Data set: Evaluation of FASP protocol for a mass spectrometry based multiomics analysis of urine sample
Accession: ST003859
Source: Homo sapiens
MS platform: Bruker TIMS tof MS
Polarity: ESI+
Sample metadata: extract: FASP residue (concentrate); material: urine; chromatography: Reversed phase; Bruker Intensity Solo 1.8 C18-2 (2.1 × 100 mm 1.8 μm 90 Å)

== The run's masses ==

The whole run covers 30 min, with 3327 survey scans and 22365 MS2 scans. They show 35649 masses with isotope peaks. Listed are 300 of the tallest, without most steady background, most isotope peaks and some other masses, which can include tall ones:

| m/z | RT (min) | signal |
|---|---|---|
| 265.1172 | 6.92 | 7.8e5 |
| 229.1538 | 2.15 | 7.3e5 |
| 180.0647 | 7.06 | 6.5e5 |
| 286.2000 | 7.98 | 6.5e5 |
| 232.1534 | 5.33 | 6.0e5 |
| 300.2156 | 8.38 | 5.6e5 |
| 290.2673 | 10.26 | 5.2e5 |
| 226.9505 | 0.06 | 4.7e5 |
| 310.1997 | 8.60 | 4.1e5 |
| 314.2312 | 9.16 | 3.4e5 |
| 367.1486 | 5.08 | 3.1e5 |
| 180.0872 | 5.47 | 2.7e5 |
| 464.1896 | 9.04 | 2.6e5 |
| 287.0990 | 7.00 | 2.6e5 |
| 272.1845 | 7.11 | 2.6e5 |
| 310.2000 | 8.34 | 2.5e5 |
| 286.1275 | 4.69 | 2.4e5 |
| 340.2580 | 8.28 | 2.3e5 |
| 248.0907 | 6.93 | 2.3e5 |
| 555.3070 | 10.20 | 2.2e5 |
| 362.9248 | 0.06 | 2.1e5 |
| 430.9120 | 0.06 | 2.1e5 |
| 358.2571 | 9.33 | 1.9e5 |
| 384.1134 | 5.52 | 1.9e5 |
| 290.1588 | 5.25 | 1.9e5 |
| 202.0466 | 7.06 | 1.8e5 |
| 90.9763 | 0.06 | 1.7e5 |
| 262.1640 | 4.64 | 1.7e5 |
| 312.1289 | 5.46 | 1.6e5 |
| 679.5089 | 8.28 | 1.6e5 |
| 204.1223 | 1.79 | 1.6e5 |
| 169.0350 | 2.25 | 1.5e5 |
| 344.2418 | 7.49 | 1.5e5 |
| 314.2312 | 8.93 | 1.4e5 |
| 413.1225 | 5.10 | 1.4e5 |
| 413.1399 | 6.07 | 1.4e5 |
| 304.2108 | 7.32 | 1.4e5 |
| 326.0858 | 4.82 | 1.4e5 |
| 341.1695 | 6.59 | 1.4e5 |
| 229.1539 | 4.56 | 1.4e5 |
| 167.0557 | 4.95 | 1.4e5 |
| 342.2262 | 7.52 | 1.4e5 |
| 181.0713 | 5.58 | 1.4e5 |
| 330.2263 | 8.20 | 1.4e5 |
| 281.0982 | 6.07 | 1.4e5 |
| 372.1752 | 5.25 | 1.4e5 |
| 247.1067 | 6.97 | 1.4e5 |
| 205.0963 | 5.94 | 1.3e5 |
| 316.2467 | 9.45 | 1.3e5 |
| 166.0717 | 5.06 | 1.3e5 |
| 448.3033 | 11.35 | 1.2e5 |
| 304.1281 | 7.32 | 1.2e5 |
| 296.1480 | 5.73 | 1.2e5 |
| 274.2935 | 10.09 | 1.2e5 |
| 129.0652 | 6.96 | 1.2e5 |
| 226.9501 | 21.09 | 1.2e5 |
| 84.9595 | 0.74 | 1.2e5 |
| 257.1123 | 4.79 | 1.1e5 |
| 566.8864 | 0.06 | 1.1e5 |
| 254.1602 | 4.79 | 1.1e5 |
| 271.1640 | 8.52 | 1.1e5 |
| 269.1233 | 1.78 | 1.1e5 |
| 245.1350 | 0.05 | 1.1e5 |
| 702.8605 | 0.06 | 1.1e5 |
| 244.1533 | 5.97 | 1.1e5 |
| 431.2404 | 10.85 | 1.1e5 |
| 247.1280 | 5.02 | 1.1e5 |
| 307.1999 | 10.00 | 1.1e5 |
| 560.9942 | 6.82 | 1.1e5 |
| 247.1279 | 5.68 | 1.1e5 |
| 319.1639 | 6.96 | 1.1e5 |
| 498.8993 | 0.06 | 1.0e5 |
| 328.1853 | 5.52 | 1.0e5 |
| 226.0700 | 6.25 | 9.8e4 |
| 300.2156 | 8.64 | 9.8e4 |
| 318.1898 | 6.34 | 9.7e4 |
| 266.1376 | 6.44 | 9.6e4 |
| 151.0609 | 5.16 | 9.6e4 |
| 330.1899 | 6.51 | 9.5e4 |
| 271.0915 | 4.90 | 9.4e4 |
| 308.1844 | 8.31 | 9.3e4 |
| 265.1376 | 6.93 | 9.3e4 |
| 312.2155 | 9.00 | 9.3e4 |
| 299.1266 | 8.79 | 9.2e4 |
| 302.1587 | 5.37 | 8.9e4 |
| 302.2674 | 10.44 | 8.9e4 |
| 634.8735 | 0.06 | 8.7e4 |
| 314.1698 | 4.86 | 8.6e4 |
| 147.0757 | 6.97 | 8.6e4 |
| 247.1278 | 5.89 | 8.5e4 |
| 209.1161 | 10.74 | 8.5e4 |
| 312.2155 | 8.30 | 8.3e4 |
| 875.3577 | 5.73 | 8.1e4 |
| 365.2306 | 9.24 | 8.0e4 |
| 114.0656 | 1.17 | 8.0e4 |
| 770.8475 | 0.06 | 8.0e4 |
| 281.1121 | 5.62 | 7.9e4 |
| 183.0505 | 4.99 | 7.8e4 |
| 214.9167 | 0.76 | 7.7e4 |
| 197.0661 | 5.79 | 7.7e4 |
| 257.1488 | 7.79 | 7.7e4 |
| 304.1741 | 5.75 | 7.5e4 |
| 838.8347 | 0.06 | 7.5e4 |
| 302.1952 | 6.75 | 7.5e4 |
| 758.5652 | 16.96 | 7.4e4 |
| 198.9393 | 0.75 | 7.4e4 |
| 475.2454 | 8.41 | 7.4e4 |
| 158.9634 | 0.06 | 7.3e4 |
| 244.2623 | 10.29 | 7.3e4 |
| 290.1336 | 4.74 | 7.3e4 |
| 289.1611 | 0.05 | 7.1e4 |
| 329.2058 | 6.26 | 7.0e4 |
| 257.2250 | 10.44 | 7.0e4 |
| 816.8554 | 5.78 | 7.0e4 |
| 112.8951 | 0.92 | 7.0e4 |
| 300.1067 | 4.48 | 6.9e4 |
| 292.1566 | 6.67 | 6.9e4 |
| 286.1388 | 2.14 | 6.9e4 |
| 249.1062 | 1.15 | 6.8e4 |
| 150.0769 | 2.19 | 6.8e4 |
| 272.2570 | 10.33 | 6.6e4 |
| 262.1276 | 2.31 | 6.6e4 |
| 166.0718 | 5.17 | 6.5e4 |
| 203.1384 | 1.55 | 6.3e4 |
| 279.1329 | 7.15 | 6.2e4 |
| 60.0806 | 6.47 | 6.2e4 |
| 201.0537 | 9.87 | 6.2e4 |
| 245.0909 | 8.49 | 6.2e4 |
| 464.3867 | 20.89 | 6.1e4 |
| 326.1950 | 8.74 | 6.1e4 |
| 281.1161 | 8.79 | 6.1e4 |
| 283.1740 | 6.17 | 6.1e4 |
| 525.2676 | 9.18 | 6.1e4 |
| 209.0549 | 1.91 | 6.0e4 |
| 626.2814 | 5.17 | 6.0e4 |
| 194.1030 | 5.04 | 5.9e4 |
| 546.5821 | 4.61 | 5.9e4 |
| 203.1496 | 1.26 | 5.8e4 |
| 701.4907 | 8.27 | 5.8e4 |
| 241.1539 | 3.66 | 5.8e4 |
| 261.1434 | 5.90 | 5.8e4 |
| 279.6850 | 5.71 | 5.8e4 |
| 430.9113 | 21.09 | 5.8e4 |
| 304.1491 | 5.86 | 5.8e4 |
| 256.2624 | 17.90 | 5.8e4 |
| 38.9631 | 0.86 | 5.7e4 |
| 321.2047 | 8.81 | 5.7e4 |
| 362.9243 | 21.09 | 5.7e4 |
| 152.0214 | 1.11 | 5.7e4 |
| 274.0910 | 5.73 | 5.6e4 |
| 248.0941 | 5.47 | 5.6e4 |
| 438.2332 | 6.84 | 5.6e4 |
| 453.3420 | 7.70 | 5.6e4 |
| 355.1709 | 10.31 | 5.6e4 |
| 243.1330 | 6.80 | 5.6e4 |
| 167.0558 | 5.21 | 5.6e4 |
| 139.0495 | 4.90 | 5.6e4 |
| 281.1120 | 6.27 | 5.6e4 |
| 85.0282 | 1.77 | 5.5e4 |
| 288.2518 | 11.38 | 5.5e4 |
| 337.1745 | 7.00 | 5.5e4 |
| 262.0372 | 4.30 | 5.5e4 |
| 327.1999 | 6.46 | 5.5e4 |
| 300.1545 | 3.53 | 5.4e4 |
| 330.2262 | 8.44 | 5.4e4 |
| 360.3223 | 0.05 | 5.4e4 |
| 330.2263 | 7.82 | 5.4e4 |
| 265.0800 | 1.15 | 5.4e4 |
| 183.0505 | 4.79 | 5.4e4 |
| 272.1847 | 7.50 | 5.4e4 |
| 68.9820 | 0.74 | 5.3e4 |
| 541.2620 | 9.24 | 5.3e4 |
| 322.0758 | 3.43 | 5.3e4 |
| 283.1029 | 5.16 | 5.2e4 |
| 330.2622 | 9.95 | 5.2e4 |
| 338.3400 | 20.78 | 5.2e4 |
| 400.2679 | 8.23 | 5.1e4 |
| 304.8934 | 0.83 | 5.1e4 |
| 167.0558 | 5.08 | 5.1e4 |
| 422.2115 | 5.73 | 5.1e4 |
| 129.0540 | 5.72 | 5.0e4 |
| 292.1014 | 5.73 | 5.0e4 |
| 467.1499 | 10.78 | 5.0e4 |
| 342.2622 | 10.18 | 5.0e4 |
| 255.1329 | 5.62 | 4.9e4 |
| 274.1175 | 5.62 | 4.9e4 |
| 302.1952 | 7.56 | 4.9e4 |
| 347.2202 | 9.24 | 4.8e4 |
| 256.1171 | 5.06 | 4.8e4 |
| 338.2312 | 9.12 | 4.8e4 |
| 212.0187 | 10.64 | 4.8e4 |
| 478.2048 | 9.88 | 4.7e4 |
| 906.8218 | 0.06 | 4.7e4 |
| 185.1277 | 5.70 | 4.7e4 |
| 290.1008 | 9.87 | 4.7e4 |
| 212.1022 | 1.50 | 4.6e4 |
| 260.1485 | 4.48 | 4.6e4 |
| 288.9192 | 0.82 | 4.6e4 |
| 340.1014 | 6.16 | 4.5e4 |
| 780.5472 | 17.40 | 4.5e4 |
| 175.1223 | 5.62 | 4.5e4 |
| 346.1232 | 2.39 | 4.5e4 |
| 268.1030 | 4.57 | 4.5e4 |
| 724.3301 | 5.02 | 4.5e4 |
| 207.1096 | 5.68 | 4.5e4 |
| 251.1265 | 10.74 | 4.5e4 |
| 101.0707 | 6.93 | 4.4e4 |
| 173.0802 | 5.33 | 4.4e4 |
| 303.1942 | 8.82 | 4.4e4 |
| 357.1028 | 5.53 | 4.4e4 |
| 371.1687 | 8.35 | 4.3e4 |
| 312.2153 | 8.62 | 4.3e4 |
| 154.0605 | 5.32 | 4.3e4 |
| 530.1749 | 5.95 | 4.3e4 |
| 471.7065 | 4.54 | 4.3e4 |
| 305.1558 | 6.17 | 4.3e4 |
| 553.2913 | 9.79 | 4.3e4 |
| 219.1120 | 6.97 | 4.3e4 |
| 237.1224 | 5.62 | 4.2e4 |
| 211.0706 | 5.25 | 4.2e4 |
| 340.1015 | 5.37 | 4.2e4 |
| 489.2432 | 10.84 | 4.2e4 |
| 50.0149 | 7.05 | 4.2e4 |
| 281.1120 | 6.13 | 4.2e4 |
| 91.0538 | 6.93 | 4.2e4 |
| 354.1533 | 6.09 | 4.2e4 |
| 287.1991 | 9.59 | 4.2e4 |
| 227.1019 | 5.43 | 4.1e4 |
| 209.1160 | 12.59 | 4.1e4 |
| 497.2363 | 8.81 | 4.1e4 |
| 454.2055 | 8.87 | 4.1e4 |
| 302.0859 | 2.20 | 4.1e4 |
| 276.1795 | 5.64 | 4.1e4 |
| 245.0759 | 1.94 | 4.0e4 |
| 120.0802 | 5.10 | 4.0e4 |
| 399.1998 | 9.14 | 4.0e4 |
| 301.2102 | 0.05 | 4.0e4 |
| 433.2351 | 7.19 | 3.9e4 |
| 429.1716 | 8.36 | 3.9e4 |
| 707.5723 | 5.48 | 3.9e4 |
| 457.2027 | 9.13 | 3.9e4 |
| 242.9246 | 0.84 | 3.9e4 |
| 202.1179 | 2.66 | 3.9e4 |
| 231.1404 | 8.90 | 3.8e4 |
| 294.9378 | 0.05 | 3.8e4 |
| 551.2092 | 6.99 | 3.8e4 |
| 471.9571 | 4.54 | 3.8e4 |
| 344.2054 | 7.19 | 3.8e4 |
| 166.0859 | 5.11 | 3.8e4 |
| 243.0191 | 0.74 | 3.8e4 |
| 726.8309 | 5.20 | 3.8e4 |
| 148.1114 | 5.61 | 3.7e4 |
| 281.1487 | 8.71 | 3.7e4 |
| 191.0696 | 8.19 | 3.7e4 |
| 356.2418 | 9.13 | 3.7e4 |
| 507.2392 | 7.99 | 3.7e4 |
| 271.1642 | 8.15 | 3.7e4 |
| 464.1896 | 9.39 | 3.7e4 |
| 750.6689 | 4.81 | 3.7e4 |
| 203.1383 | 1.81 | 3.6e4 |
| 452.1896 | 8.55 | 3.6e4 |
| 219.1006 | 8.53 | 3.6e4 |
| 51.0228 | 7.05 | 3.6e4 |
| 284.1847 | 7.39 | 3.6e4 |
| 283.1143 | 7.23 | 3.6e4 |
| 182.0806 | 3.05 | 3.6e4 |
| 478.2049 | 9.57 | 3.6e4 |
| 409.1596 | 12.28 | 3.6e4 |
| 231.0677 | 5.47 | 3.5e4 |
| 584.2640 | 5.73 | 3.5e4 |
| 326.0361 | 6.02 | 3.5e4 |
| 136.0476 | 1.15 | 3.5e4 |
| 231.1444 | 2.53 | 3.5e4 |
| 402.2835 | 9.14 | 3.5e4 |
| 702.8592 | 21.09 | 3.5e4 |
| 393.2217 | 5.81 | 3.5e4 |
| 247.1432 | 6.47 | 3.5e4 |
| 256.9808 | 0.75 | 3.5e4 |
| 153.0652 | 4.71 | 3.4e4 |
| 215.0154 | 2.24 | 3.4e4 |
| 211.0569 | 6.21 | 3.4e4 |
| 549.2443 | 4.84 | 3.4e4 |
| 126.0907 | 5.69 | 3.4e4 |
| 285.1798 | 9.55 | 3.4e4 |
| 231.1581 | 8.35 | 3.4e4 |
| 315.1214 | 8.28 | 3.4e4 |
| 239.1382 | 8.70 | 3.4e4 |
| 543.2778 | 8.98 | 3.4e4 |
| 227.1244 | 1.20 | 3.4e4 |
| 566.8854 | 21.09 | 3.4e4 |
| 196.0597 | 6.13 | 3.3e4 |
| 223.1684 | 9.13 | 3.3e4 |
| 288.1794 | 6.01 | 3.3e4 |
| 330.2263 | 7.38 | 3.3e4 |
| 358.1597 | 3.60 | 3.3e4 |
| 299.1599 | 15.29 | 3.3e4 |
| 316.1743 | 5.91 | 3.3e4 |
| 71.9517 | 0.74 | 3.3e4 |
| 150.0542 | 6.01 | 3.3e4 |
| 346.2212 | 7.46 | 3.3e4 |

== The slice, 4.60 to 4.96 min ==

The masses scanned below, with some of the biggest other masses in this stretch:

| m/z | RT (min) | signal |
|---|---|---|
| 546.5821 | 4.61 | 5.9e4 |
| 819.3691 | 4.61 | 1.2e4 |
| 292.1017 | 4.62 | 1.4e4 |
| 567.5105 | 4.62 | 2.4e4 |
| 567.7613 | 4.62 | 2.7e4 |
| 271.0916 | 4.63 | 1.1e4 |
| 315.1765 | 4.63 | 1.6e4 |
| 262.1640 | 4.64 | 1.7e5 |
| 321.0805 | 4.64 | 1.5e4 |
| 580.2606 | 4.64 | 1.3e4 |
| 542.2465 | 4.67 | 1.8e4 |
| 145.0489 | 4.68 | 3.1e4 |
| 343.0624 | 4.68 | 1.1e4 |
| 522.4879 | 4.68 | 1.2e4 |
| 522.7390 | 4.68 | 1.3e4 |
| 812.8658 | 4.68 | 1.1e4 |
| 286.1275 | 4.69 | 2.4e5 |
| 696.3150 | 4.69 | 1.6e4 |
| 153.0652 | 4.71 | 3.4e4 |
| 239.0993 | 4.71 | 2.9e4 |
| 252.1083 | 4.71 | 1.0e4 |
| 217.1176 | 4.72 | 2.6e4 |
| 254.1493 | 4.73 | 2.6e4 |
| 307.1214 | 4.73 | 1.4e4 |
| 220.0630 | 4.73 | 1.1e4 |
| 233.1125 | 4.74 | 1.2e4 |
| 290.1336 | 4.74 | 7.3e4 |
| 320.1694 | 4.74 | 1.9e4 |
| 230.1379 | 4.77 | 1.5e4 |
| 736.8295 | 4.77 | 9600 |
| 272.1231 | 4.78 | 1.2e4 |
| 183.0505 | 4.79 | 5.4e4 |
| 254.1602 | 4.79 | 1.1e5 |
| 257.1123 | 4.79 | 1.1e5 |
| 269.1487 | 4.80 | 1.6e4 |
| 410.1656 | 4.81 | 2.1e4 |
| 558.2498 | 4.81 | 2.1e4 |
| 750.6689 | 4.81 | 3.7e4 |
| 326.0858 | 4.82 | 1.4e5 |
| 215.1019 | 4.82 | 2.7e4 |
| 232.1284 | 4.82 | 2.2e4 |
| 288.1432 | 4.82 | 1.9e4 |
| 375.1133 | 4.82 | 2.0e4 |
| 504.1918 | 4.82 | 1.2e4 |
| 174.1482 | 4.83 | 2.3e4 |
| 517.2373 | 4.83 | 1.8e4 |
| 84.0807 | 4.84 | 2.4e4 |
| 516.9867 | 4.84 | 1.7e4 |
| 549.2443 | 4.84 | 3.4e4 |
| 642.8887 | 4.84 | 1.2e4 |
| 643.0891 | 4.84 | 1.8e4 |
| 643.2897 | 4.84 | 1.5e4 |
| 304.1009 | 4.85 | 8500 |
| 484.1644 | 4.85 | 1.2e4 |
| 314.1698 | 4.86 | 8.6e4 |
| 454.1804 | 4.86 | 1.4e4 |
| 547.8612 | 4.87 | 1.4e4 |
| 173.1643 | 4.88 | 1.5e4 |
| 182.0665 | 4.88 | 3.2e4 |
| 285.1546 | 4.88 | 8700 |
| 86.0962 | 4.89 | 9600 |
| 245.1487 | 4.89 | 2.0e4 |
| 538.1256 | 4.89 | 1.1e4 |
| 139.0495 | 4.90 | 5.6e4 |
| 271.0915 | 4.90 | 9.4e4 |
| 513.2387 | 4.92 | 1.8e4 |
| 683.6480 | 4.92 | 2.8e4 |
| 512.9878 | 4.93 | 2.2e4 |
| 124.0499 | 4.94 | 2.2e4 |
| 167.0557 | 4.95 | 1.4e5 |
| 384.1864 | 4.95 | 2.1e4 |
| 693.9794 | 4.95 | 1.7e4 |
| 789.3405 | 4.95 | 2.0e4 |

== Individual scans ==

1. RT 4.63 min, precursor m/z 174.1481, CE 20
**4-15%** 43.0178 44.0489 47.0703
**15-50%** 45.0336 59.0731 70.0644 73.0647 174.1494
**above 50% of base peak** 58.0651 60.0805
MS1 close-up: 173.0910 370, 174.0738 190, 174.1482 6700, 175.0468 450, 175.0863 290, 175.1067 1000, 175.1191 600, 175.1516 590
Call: Composition C9H20NO2+; not identified further. (p = 1.00).
Fragment ions: 43.0178: C2H3O+; 44.0489: C2H6N+; 45.0336: C2H5O+; 58.0651: C3H8N+; 60.0805: C3H10N+; 70.0644: C4H8N+; 73.0647: C4H9O+; 174.1494: precursor

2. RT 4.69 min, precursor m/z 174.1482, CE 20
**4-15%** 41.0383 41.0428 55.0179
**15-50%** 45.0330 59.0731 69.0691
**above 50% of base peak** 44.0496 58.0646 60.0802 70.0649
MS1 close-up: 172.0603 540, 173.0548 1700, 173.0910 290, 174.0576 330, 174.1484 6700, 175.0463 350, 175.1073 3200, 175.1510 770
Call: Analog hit: Valine betaine | CC(C)C(C(=O)[O-])[N+](C)(C)C | [M+H]+ | delta +14.0157 | +CH2. Formula C9H19NO2, [M+H]+. The formula is firmer than the structure.
Fragment ions: 44.0496: C2H6N+; 45.0330: C2H5O+; 58.0646: C3H8N+; 60.0802: C3H10N+; 69.0691: C5H9+; 70.0649: C4H8N+

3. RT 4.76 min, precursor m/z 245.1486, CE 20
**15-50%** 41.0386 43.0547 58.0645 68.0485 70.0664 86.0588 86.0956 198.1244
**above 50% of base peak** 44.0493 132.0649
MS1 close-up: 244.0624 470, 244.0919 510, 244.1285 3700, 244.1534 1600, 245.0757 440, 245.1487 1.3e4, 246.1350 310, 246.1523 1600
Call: C11H21N2O4+; most likely C11H20N2O4 as [M+H]+. No structure assigned. (p = 0.98). Class: Carboxylic acids and derivatives.
Fragment ions: 41.0386: C3H5+; 43.0547: C3H7+; 44.0493: C2H6N+; 58.0645: C3H8N+; 68.0485: C4H6N+; 86.0588: C4H8NO+; 86.0956: C5H12N+; 132.0649: C5H10NO3+
Candidates for C11H20N2O4 [M+H]+, with the chance of each: CC(C)CC(N)C(=O)N1CC(O)CC1C(=O)O 42%; isoleucyl-hydroxyproline, CCC(C)C(N)C(=O)N1CC(O)CC1C(=O)O 19%; other 39%

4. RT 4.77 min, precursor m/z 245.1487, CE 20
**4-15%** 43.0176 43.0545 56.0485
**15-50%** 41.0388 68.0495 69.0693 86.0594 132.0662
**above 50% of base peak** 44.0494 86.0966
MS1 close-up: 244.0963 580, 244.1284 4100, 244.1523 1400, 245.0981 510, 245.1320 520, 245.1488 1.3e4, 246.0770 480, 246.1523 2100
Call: C11H21N2O4+; most likely C11H20N2O4 as [M+H]+. No structure assigned. (p = 0.96). Class: Carboxylic acids and derivatives.
Fragment ions: 41.0388: C3H5+; 43.0176: C2H3O+; 43.0545: C3H7+; 44.0494: C2H6N+; 56.0485: C3H6N+; 68.0495: C4H6N+; 69.0693: C5H9+; 86.0594: C4H8NO+; 86.0966: C5H12N+
Candidates for C11H20N2O4 [M+H]+, with the chance of each: CC(C)CC(N)C(=O)N1CC(O)CC1C(=O)O 24%; isoleucyl-hydroxyproline, CCC(C)C(N)C(=O)N1CC(O)CC1C(=O)O 15%; other 61%

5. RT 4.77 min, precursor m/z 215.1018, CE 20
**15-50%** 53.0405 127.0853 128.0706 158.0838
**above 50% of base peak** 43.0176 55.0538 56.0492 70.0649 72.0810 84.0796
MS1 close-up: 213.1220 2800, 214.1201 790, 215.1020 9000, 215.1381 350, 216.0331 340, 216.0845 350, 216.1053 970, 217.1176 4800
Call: Composition C9H15N2O4+; not identified further. (p = 0.99). Class: Carboxylic acids and derivatives.
Fragment ions: 43.0176: C2H3O+; 55.0538: C4H7+; 56.0492: C3H6N+; 70.0649: C4H8N+; 72.0810: C4H10N+; 84.0796: C5H10N+; 127.0853: C6H11N2O+ loss of C3H4O3; 128.0706: C6H10NO2+ loss of C3H5NO2

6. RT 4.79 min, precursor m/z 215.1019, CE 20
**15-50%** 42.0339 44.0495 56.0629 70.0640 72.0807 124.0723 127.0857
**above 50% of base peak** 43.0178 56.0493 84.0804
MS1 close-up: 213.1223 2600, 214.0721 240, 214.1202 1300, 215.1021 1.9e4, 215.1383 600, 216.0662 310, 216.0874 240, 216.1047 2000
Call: Composition C9H15N2O4+; not identified further. (p = 0.99). Class: Carboxylic acids and derivatives.
Fragment ions: 42.0339: C2H4N+; 43.0178: C2H3O+; 44.0495: C2H6N+; 56.0493: C3H6N+; 70.0640: C4H8N+; 72.0807: C4H10N+; 84.0804: C5H10N+; 127.0857: C6H11N2O+ loss of C3H4O3

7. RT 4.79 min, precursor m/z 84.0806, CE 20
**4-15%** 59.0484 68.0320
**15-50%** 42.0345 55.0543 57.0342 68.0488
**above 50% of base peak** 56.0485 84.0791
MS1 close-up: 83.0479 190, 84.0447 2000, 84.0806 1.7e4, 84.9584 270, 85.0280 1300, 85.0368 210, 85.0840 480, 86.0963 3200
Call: Appears at about the same time as scan 6, whose fragments include this mass, so it may be a piece broken off in the ion source. Without that clue: Composition C5H10N+; not identified further. May be an in-source fragment. (p = 1.00).
Fragment ions: 42.0345: C2H4N+ loss of C3H6; 55.0543: C4H7+ loss of CH3N; 56.0485: C3H6N+ loss of C2H4; 68.0488: C4H6N+ loss of CH4

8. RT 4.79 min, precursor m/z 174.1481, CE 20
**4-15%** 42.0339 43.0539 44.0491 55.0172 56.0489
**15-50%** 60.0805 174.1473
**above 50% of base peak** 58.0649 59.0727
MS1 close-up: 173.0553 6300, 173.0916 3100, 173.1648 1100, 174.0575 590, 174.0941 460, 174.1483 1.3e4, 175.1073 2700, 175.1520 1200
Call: C9H20NO2+; most likely C9H19NO2 as [M+H]+. No structure assigned. (p = 0.73).
Fragment ions: 42.0339: C2H4N+; 43.0539: C3H7+; 44.0491: C2H6N+; 55.0172: C3H3O+; 56.0489: C3H6N+; 58.0649: C3H8N+; 60.0805: C3H10N+; 174.1473: precursor
Candidates for C9H19NO2 [M+H]+, with the chance of each: [(1S)-1-carboxy-3-methylbutyl]-trimethylazanium, CC(C)CC(C(=O)[O-])[N+](C)(C)C 25%; 1-carboxypentyl(trimethyl)azanium, CCCCC(C(=O)[O-])[N+](C)(C)C (in silico) 3%; other 72%

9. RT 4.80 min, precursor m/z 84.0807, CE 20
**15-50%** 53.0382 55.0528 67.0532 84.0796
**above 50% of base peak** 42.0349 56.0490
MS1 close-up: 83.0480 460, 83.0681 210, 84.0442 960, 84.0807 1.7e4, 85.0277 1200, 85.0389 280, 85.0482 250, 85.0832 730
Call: Elutes with scan 6, whose fragments include this mass, so it may be a piece broken off in the ion source. Without that clue: Composition C5H10N+; not identified further. May be an in-source fragment. (p = 1.00).
Fragment ions: 53.0382: C4H5+ loss of CH5N; 56.0490: C3H6N+ loss of C2H4; 67.0532: C5H7+ loss of NH3; 84.0796: precursor

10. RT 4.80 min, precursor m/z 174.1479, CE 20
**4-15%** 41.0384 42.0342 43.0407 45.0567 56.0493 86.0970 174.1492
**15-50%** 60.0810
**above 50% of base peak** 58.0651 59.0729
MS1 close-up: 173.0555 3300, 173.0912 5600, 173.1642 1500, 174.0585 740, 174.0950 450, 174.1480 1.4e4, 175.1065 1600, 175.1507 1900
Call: C9H20NO2+; most likely C9H19NO2 as [M+H]+. No structure assigned. (p = 0.72). Class: Carboxylic acids and derivatives.
Fragment ions: 41.0384: C3H5+; 42.0342: C2H4N+; 56.0493: C3H6N+; 58.0651: C3H8N+; 60.0810: C3H10N+; 86.0970: C5H12N+ loss of C4H8O2; 174.1492: precursor
Candidates for C9H19NO2 [M+H]+, with the chance of each: [(1S)-1-carboxy-3-methylbutyl]-trimethylazanium, CC(C)CC(C(=O)[O-])[N+](C)(C)C 25%; 1-carboxypentyl(trimethyl)azanium, CCCCC(C(=O)[O-])[N+](C)(C)C (in silico) 3%; other 72%

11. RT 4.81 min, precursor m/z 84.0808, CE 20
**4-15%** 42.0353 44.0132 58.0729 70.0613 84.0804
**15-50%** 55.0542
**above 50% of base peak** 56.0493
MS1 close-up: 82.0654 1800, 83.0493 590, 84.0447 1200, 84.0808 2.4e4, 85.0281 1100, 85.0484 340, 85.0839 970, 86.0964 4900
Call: Appears at about the same time as scan 6, which has this ion among its fragments, so it may be a piece formed before the scan. Going by this scan only: Composition C5H10N+; not identified further. May be an in-source fragment. (p = 0.98).
Fragment ions: 55.0542: C4H7+ loss of CH3N; 56.0493: C3H6N+ loss of C2H4; 84.0804: precursor

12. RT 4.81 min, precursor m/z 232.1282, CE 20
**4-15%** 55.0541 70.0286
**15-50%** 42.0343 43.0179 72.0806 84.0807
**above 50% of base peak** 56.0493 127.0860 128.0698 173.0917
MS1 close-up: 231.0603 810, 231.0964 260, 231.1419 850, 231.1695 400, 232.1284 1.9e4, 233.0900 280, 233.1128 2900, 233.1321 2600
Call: [M+H]+ of C9H17N3O4; a weak lead is N-acetylhomocitrulline, CC(=O)NC(CCCCNC(N)=O)C(=O)O or something close to it. (p = 0.51). Class: Carboxylic acids and derivatives.
Fragment ions: 42.0343: C2H4N+; 43.0179: C2H3O+; 55.0541: C4H7+; 56.0493: C3H6N+; 70.0286: C3H4NO+; 72.0806: C4H10N+; 84.0807: C5H10N+; 127.0860: C6H11N2O+; 128.0698: C6H10NO2+; 173.0917: C7H13N2O3+ loss of C2H5NO
Candidates for C9H17N3O4 [M+H]+, with the chance of each: N-acetylhomocitrulline, CC(=O)NC(CCCCNC(N)=O)C(=O)O 41%; CC(=O)NC(=O)NCCCCC(N)C(=O)O (in silico) 4%; other 55%

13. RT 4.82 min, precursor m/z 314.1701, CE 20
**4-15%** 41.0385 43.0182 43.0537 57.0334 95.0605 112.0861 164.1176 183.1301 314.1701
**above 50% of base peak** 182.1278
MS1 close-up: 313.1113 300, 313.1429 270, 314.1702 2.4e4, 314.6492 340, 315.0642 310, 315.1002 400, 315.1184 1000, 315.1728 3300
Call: C14H24N3O5+; most likely C14H23N3O5 as [M+H]+. No structure assigned. (p = 0.93).
Fragment ions: 41.0385: C3H5+; 43.0182: C2H3O+; 43.0537: C3H7+; 57.0334: C3H5O+; 95.0605: C5H7N2+; 112.0861: C5H10N3+; 164.1176: C9H14N3+; 182.1278: C9H16N3O+; 314.1701: precursor

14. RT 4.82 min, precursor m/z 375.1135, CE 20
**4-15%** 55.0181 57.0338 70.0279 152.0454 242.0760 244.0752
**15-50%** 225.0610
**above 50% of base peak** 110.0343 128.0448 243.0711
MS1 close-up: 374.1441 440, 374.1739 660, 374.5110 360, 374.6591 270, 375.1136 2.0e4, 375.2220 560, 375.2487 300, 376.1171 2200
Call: [M+H]+ of C13H18N4O9; best candidate, uncertain: Nc1c(C(=O)NC(CC(=O)O)C(=O)O)ncn1C1OC(CO)C(O)C1O. (p = 0.68).
Fragment ions: 55.0181: C3H3O+; 57.0338: C3H5O+; 70.0279: C3H4NO+; 110.0343: C4H4N3O+; 128.0448: C4H6N3O2+; 152.0454: C6H6N3O2+; 225.0610: C8H9N4O4+; 242.0760: C9H12N3O5+; 243.0711: C8H11N4O5+
Candidates for C13H18N4O9 [M+H]+, with the chance of each: Nc1c(C(=O)NC(CC(=O)O)C(=O)O)ncn1C1OC(CO)C(O)C1O 68%; other 32%

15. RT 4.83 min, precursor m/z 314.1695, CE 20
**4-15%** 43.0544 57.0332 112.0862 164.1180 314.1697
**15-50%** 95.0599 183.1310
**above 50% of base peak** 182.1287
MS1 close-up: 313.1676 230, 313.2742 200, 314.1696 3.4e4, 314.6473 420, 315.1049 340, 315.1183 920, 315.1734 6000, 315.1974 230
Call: C14H24N3O5+; most likely C14H23N3O5 as [M+H]+. No structure assigned. (p = 0.93).
Fragment ions: 43.0544: C3H7+; 57.0332: C3H5O+; 95.0599: C5H7N2+; 112.0862: C5H10N3+; 164.1180: C9H14N3+; 182.1287: C9H16N3O+; 314.1697: precursor

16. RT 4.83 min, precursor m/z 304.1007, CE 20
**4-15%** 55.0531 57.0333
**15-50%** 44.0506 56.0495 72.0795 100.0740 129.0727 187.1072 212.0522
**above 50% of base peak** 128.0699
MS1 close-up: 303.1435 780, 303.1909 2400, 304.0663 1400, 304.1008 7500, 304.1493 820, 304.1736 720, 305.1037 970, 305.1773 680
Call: Mass differences fit C6H8O6 to 128.0699. Fragments with one fitting formula: 128.0699 C6H10NO2+, 57.0333 C3H5O+, 56.0495 C3H6N+. Formula: undetermined. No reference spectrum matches.

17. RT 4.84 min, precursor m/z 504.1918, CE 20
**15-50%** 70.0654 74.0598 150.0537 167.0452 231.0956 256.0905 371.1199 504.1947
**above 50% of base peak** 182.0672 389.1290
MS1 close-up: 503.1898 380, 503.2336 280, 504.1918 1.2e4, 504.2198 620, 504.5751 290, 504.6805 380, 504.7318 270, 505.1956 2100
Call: Fragments with one fitting formula: 74.0598 C3H8NO+, 70.0654 C4H8N+. Commonly read as 70.0654 (proline immonium), though other structures fit. Formula: undetermined. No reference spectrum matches.

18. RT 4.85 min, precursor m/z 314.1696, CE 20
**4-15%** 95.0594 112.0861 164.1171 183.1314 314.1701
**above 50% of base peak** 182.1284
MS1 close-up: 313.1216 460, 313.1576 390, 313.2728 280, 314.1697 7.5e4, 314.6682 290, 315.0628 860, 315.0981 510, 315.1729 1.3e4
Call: C14H24N3O5+; most likely C14H23N3O5 as [M+H]+. No structure assigned. (p = 0.97).
Fragment ions: 95.0594: C5H7N2+; 112.0861: C5H10N3+; 164.1171: C9H14N3+; 182.1284: C9H16N3O+; 314.1701: precursor

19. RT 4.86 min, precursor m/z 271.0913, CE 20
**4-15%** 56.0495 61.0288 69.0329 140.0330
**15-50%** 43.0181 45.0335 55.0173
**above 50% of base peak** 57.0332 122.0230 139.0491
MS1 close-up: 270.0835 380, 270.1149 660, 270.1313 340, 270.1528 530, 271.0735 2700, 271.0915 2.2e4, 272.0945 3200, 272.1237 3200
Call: Composition C11H15N2O6+; not identified further. (p = 0.96).
Fragment ions: 43.0181: C2H3O+; 45.0335: C2H5O+; 55.0173: C3H3O+; 56.0495: C3H6N+; 57.0332: C3H5O+; 61.0288: C2H5O2+; 69.0329: C4H5O+; 122.0230: C6H4NO2+; 139.0491: C6H7N2O2+; 140.0330: C6H6NO3+

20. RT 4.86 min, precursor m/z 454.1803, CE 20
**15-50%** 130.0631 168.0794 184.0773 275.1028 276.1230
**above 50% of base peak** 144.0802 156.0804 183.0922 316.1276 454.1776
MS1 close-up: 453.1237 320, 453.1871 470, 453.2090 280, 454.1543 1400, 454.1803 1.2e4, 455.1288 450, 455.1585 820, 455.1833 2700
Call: Ion formula probably C20H28N3O9+. (p = 0.66).
Fragment ions: 144.0802: C10H10N+; 156.0804: C11H10N+; 168.0794: C12H10N+; 276.1230: C15H18NO4+; 316.1276: C16H18N3O4+; 454.1776: precursor

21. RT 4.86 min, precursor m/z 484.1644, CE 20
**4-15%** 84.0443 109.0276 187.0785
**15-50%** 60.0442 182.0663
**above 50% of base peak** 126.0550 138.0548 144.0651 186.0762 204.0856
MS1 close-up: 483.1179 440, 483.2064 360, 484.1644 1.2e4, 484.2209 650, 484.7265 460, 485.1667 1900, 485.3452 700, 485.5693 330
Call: Composition C18H30NO14+; not identified further. (p = 0.98). Class: Organooxygen compounds.
Fragment ions: 60.0442: C2H6NO+; 84.0443: C4H6NO+; 109.0276: C6H5O2+; 126.0550: C6H8NO2+; 138.0548: C7H8NO2+; 144.0651: C6H10NO3+; 186.0762: C8H12NO4+; 204.0856: C8H14NO5+

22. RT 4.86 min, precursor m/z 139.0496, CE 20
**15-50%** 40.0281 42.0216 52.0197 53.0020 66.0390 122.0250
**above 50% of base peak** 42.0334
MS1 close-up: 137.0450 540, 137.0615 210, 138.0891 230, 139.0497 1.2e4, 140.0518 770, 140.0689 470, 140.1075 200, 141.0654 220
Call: Appears at about the same time as scan 19, whose fragments include this mass, so it may be a piece formed before the scan. Without that clue: Composition C6H7N2O2+; not identified further. (p = 0.99).
Fragment ions: 42.0334: C2H4N+ loss of C4H3NO2; 53.0020: C3HO+ loss of C3H6N2O
Candidates for C6H6N2O2 [M+H]+, with the chance of each: 6-aminonicotinic acid, Nc1ccc(C(=O)O)cn1 25%; other 75%

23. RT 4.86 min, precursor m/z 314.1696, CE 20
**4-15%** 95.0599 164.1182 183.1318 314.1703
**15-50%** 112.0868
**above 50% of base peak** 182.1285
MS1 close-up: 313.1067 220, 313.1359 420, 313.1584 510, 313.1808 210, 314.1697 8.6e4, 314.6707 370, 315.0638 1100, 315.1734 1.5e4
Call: C14H24N3O5+; most likely C14H23N3O5 as [M+H]+. No structure assigned. (p = 0.97).
Fragment ions: 95.0599: C5H7N2+; 112.0868: C5H10N3+; 164.1182: C9H14N3+; 182.1285: C9H16N3O+; 314.1703: precursor

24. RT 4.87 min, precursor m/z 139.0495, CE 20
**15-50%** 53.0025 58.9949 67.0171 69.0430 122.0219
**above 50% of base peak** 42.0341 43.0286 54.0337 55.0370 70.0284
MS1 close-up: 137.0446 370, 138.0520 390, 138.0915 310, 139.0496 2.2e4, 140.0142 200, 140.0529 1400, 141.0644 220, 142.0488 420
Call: Comes out with scan 19, which has this ion among its fragments, so it may be a piece broken off in the ion source. From this scan alone: Composition C6H7N2O2+; not identified further. (p = 0.98).
Fragment ions: 42.0341: C2H4N+ loss of C4H3NO2; 53.0025: C3HO+ loss of C3H6N2O; 54.0337: C3H4N+ loss of C3H3NO2; 67.0171: C4H3O+ loss of C2H4N2O; 70.0284: C3H4NO+ loss of C3H3NO

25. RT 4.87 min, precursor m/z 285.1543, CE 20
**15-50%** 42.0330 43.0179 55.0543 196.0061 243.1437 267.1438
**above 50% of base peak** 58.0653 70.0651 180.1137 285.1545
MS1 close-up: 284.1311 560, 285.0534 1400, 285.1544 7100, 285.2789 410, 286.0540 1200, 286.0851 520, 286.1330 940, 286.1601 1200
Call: Mass differences fit H2O to 267.1438, C2H2O to 243.1437. Tentative formulas, best first: C12H21N4O4+ 0.82. If right, neutral C12H20N4O4, [M+H]+. Under C12H21N4O4+: peaks explained: 267.1438 C12H19N4O3+, 243.1437 C10H19N4O3+, 70.0651 C4H8N+, 58.0653 C3H8N+, 55.0543 C4H7+, 43.0179 C2H3O+, 42.0330 C2H4N+. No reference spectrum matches.

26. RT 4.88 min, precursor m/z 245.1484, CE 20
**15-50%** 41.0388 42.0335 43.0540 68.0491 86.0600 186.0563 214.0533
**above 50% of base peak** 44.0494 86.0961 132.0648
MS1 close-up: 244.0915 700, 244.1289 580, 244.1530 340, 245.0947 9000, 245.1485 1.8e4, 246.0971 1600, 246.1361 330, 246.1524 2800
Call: [M+H]+ of C11H20N2O4; a weak lead is CC(C)CC(N)C(=O)N1CC(O)CC1C(=O)O or something close to it. (p = 0.51).
Fragment ions: 41.0388: C3H5+; 42.0335: C2H4N+; 43.0540: C3H7+; 44.0494: C2H6N+; 68.0491: C4H6N+; 86.0600: C4H8NO+; 86.0961: C5H12N+; 132.0648: C5H10NO3+
Candidates for C11H20N2O4 [M+H]+, with the chance of each: CC(C)CC(N)C(=O)N1CC(O)CC1C(=O)O 26%; other 74%

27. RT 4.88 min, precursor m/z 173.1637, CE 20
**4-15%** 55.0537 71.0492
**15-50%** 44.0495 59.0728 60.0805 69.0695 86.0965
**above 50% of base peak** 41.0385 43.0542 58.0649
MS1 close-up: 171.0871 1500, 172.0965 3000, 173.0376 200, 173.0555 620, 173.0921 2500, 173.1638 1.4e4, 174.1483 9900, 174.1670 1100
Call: Composition C9H21N2O+; not identified further. (p = 0.98).
Fragment ions: 41.0385: C3H5+; 43.0542: C3H7+; 44.0495: C2H6N+; 55.0537: C4H7+; 58.0649: C3H8N+; 60.0805: C3H10N+; 69.0695: C5H9+; 71.0492: C4H7O+; 86.0965: C5H12N+ loss of C4H9NO

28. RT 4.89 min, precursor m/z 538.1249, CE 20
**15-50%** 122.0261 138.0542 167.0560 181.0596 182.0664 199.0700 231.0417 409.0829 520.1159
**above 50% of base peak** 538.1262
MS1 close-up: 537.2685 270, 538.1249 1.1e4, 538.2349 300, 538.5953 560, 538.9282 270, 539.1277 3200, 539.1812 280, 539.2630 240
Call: Mass differences fit H2O to 520.1159, C5H7NO3 to 409.0829. Fragments with one fitting formula: 167.0560 C6H7N4O2+, 138.0542 C7H8NO2+. Tentative formulas, best first: C18H28N5O10S2+ 0.23. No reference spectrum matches.

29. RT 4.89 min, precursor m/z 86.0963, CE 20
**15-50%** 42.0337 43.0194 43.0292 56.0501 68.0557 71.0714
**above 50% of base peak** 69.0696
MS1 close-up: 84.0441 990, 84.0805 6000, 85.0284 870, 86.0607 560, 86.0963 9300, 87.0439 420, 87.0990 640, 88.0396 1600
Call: Composition C5H12N+; not identified further. May be an in-source fragment. (p = 0.95).
Fragment ions: 42.0337: C2H4N+ loss of C3H8; 56.0501: C3H6N+ loss of C2H6; 69.0696: C5H9+ loss of NH3

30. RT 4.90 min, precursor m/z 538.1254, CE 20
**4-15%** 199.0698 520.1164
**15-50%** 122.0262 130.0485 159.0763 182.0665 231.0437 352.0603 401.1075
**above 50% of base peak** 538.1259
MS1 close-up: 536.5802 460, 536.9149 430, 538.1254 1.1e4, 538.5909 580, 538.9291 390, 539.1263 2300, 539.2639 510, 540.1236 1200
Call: Mass differences fit H2O to 520.1164. Fragments with one fitting formula: 159.0763 C6H11N2O3+. Tentative formulas, best first: C21H19F3N7O7+ 0.46; C24H18F2N7O6+ 0.46. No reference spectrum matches.

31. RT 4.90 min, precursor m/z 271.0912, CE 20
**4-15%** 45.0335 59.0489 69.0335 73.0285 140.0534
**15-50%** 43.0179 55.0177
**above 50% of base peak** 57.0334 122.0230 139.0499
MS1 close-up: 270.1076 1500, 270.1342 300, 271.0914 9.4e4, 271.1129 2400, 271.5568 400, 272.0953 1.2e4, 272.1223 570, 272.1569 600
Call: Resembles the [M+H]+ spectrum of 5-Methyluridine (Cc1cn(C2OC(CO)C(O)C2O)c(=O)[nH]c1=O, m/z 259.0925); the precursor differs by +C. Likely C11H14N2O6, observed as [M+H]+. The scaffold is a hypothesis.
Fragment ions: 43.0179: C2H3O+; 45.0335: C2H5O+; 55.0177: C3H3O+; 57.0334: C3H5O+; 59.0489: C3H7O+; 69.0335: C4H5O+; 73.0285: C3H5O2+; 122.0230: C6H4NO2+; 139.0499: C6H7N2O2+

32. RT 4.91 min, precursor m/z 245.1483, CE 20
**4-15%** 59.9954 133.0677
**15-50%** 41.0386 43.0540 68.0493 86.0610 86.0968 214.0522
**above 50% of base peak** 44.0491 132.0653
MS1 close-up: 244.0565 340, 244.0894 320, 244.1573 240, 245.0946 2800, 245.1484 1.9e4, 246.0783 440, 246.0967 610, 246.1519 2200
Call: Ion formula probably C11H21N2O4+. (p = 0.80). Class: Carboxylic acids and derivatives.
Fragment ions: 41.0386: C3H5+; 43.0540: C3H7+; 44.0491: C2H6N+; 68.0493: C4H6N+; 86.0968: C5H12N+; 132.0653: C5H10NO3+
Candidates for C11H20N2O4 [M+H]+, with the chance of each: CC(C)CC(N)C(=O)N1CC(O)CC1C(=O)O 13%; isoleucyl-hydroxyproline, CCC(C)C(N)C(=O)N1CC(O)CC1C(=O)O 12%; other 75%

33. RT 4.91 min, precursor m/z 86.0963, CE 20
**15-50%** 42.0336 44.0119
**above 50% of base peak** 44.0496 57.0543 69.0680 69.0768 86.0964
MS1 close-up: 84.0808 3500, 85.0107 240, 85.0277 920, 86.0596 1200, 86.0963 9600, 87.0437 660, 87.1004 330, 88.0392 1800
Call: Composition C5H12N+; not identified further. This scan alone may not settle the call.

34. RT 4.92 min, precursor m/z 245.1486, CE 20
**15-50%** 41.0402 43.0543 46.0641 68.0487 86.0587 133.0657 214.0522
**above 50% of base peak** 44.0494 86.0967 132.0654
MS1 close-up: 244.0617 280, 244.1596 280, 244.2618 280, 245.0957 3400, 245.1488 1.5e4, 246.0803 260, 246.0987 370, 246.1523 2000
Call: Ion formula probably C11H21N2O4+. (p = 0.80). Class: Carboxylic acids and derivatives.
Fragment ions: 43.0543: C3H7+; 44.0494: C2H6N+; 46.0641: C2H8N+; 68.0487: C4H6N+; 86.0967: C5H12N+; 132.0654: C5H10NO3+
Candidates for C11H20N2O4 [M+H]+, with the chance of each: CC(C)CC(N)C(=O)N1CC(O)CC1C(=O)O 37%; isoleucyl-hydroxyproline, CCC(C)C(N)C(=O)N1CC(O)CC1C(=O)O 24%; other 39%

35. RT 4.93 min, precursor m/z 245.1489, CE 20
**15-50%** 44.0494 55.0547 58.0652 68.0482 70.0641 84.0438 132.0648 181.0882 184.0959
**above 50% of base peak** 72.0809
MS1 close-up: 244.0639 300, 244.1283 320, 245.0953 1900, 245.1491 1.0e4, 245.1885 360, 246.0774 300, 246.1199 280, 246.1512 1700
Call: Ion formula probably C11H21N2O4+. (p = 0.80).
Fragment ions: 44.0494: C2H6N+; 55.0547: C4H7+; 58.0652: C3H8N+; 70.0641: C4H8N+; 72.0809: C4H10N+; 84.0438: C4H6NO+; 132.0648: C5H10NO3+; 184.0959: C9H14NO3+ loss of C2H7NO

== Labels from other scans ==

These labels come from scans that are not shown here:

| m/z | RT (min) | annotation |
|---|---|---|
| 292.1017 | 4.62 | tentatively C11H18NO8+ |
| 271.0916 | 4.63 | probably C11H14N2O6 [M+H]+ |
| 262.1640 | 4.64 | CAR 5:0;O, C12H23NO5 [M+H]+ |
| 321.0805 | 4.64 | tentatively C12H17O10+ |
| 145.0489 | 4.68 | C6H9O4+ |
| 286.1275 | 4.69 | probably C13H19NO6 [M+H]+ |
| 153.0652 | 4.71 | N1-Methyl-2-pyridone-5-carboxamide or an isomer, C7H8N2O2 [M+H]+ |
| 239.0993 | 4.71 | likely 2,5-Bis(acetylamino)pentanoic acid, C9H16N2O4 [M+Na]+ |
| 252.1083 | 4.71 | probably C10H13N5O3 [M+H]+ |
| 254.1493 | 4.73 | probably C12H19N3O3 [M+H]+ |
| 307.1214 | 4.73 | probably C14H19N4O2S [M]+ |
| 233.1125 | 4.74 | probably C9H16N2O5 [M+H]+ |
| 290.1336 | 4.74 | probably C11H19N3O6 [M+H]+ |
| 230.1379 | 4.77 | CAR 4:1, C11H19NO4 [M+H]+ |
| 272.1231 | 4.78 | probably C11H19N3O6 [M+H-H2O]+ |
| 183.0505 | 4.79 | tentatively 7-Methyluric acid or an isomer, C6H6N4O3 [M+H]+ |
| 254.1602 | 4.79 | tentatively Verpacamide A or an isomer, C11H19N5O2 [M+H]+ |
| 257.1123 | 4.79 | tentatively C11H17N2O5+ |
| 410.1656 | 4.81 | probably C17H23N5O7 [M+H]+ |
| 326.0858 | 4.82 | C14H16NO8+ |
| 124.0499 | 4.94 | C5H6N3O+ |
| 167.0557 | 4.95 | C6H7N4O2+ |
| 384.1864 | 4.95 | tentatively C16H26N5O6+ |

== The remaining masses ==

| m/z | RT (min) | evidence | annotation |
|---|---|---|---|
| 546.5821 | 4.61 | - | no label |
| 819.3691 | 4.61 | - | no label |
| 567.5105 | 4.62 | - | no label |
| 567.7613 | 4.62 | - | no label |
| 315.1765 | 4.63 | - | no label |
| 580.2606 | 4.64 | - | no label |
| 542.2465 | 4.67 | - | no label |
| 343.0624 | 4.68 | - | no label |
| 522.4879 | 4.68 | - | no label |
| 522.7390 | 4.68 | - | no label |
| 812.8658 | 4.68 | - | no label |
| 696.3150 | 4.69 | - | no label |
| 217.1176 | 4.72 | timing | probably [M+H]+ of the molecule that gives 239.0993 (likely 2,5-Bis(acetylamino)pentanoic acid) |
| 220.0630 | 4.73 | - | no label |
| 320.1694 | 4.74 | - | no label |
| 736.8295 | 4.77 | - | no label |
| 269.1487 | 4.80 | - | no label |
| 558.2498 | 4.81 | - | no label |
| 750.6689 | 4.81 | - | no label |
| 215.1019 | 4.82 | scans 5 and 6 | C9H15N2O4+ |
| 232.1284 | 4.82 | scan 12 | tentatively N-acetylhomocitrulline or an isomer, C9H17N3O4 [M+H]+ |
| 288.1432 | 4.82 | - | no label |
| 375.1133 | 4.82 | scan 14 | tentatively Nc1c(C(=O)NC(CC(=O)O)C(=O)O)ncn1C1OC(CO)C(O)C1O, C13H18N4O9 [M+H]+ |
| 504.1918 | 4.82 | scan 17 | no label |
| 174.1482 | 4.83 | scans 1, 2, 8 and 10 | probably C9H19NO2 [M+H]+ |
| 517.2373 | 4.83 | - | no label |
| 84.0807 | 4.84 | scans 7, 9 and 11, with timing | C5H10N+, probably an in-source fragment of the molecule that gives 232.1284 (tentatively N-acetylhomocitrulline or an isomer) |
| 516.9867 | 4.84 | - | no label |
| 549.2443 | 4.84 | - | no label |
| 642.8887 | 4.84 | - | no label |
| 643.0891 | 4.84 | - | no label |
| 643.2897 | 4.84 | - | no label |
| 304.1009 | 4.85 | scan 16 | no label |
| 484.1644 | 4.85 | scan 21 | C18H30NO14+ |
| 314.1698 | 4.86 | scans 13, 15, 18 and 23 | probably C14H23N3O5 [M+H]+ |
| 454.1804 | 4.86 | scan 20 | tentatively C20H28N3O9+ |
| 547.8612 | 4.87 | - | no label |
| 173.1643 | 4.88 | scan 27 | C9H21N2O+ |
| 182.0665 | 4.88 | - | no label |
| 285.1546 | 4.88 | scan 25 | no label |
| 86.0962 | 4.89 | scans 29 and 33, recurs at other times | C5H12N+ (perhaps background, or a peak's tail) |
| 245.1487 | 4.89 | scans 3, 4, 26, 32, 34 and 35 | tentatively CC(C)CC(N)C(=O)N1CC(O)CC1C(=O)O or an isomer, C11H20N2O4 [M+H]+ |
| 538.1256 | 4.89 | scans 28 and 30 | no label |
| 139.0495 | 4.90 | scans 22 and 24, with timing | C6H7N2O2+, probably an in-source fragment of the molecule that gives 271.0915 (C11H14N2O6) |
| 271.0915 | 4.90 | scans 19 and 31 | probably C11H14N2O6 [M+H]+ |
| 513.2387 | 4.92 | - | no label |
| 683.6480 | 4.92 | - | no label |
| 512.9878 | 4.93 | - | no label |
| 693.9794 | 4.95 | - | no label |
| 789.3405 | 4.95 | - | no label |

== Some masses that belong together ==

- At 4.71 min, 2 masses probably come from one molecule, likely 2,5-Bis(acetylamino)pentanoic acid (C9H16N2O4): 239.0993 [M+Na]+ and 217.1176 [M+H]+.
- At 4.82 min, 2 masses probably come from one molecule, tentatively N-acetylhomocitrulline or an isomer (C9H17N3O4): 232.1284 [M+H]+ and 84.0807 fragment.
- At 4.90 min, 2 masses probably come from one molecule, C11H14N2O6: 271.0915 [M+H]+ and 139.0495 fragment.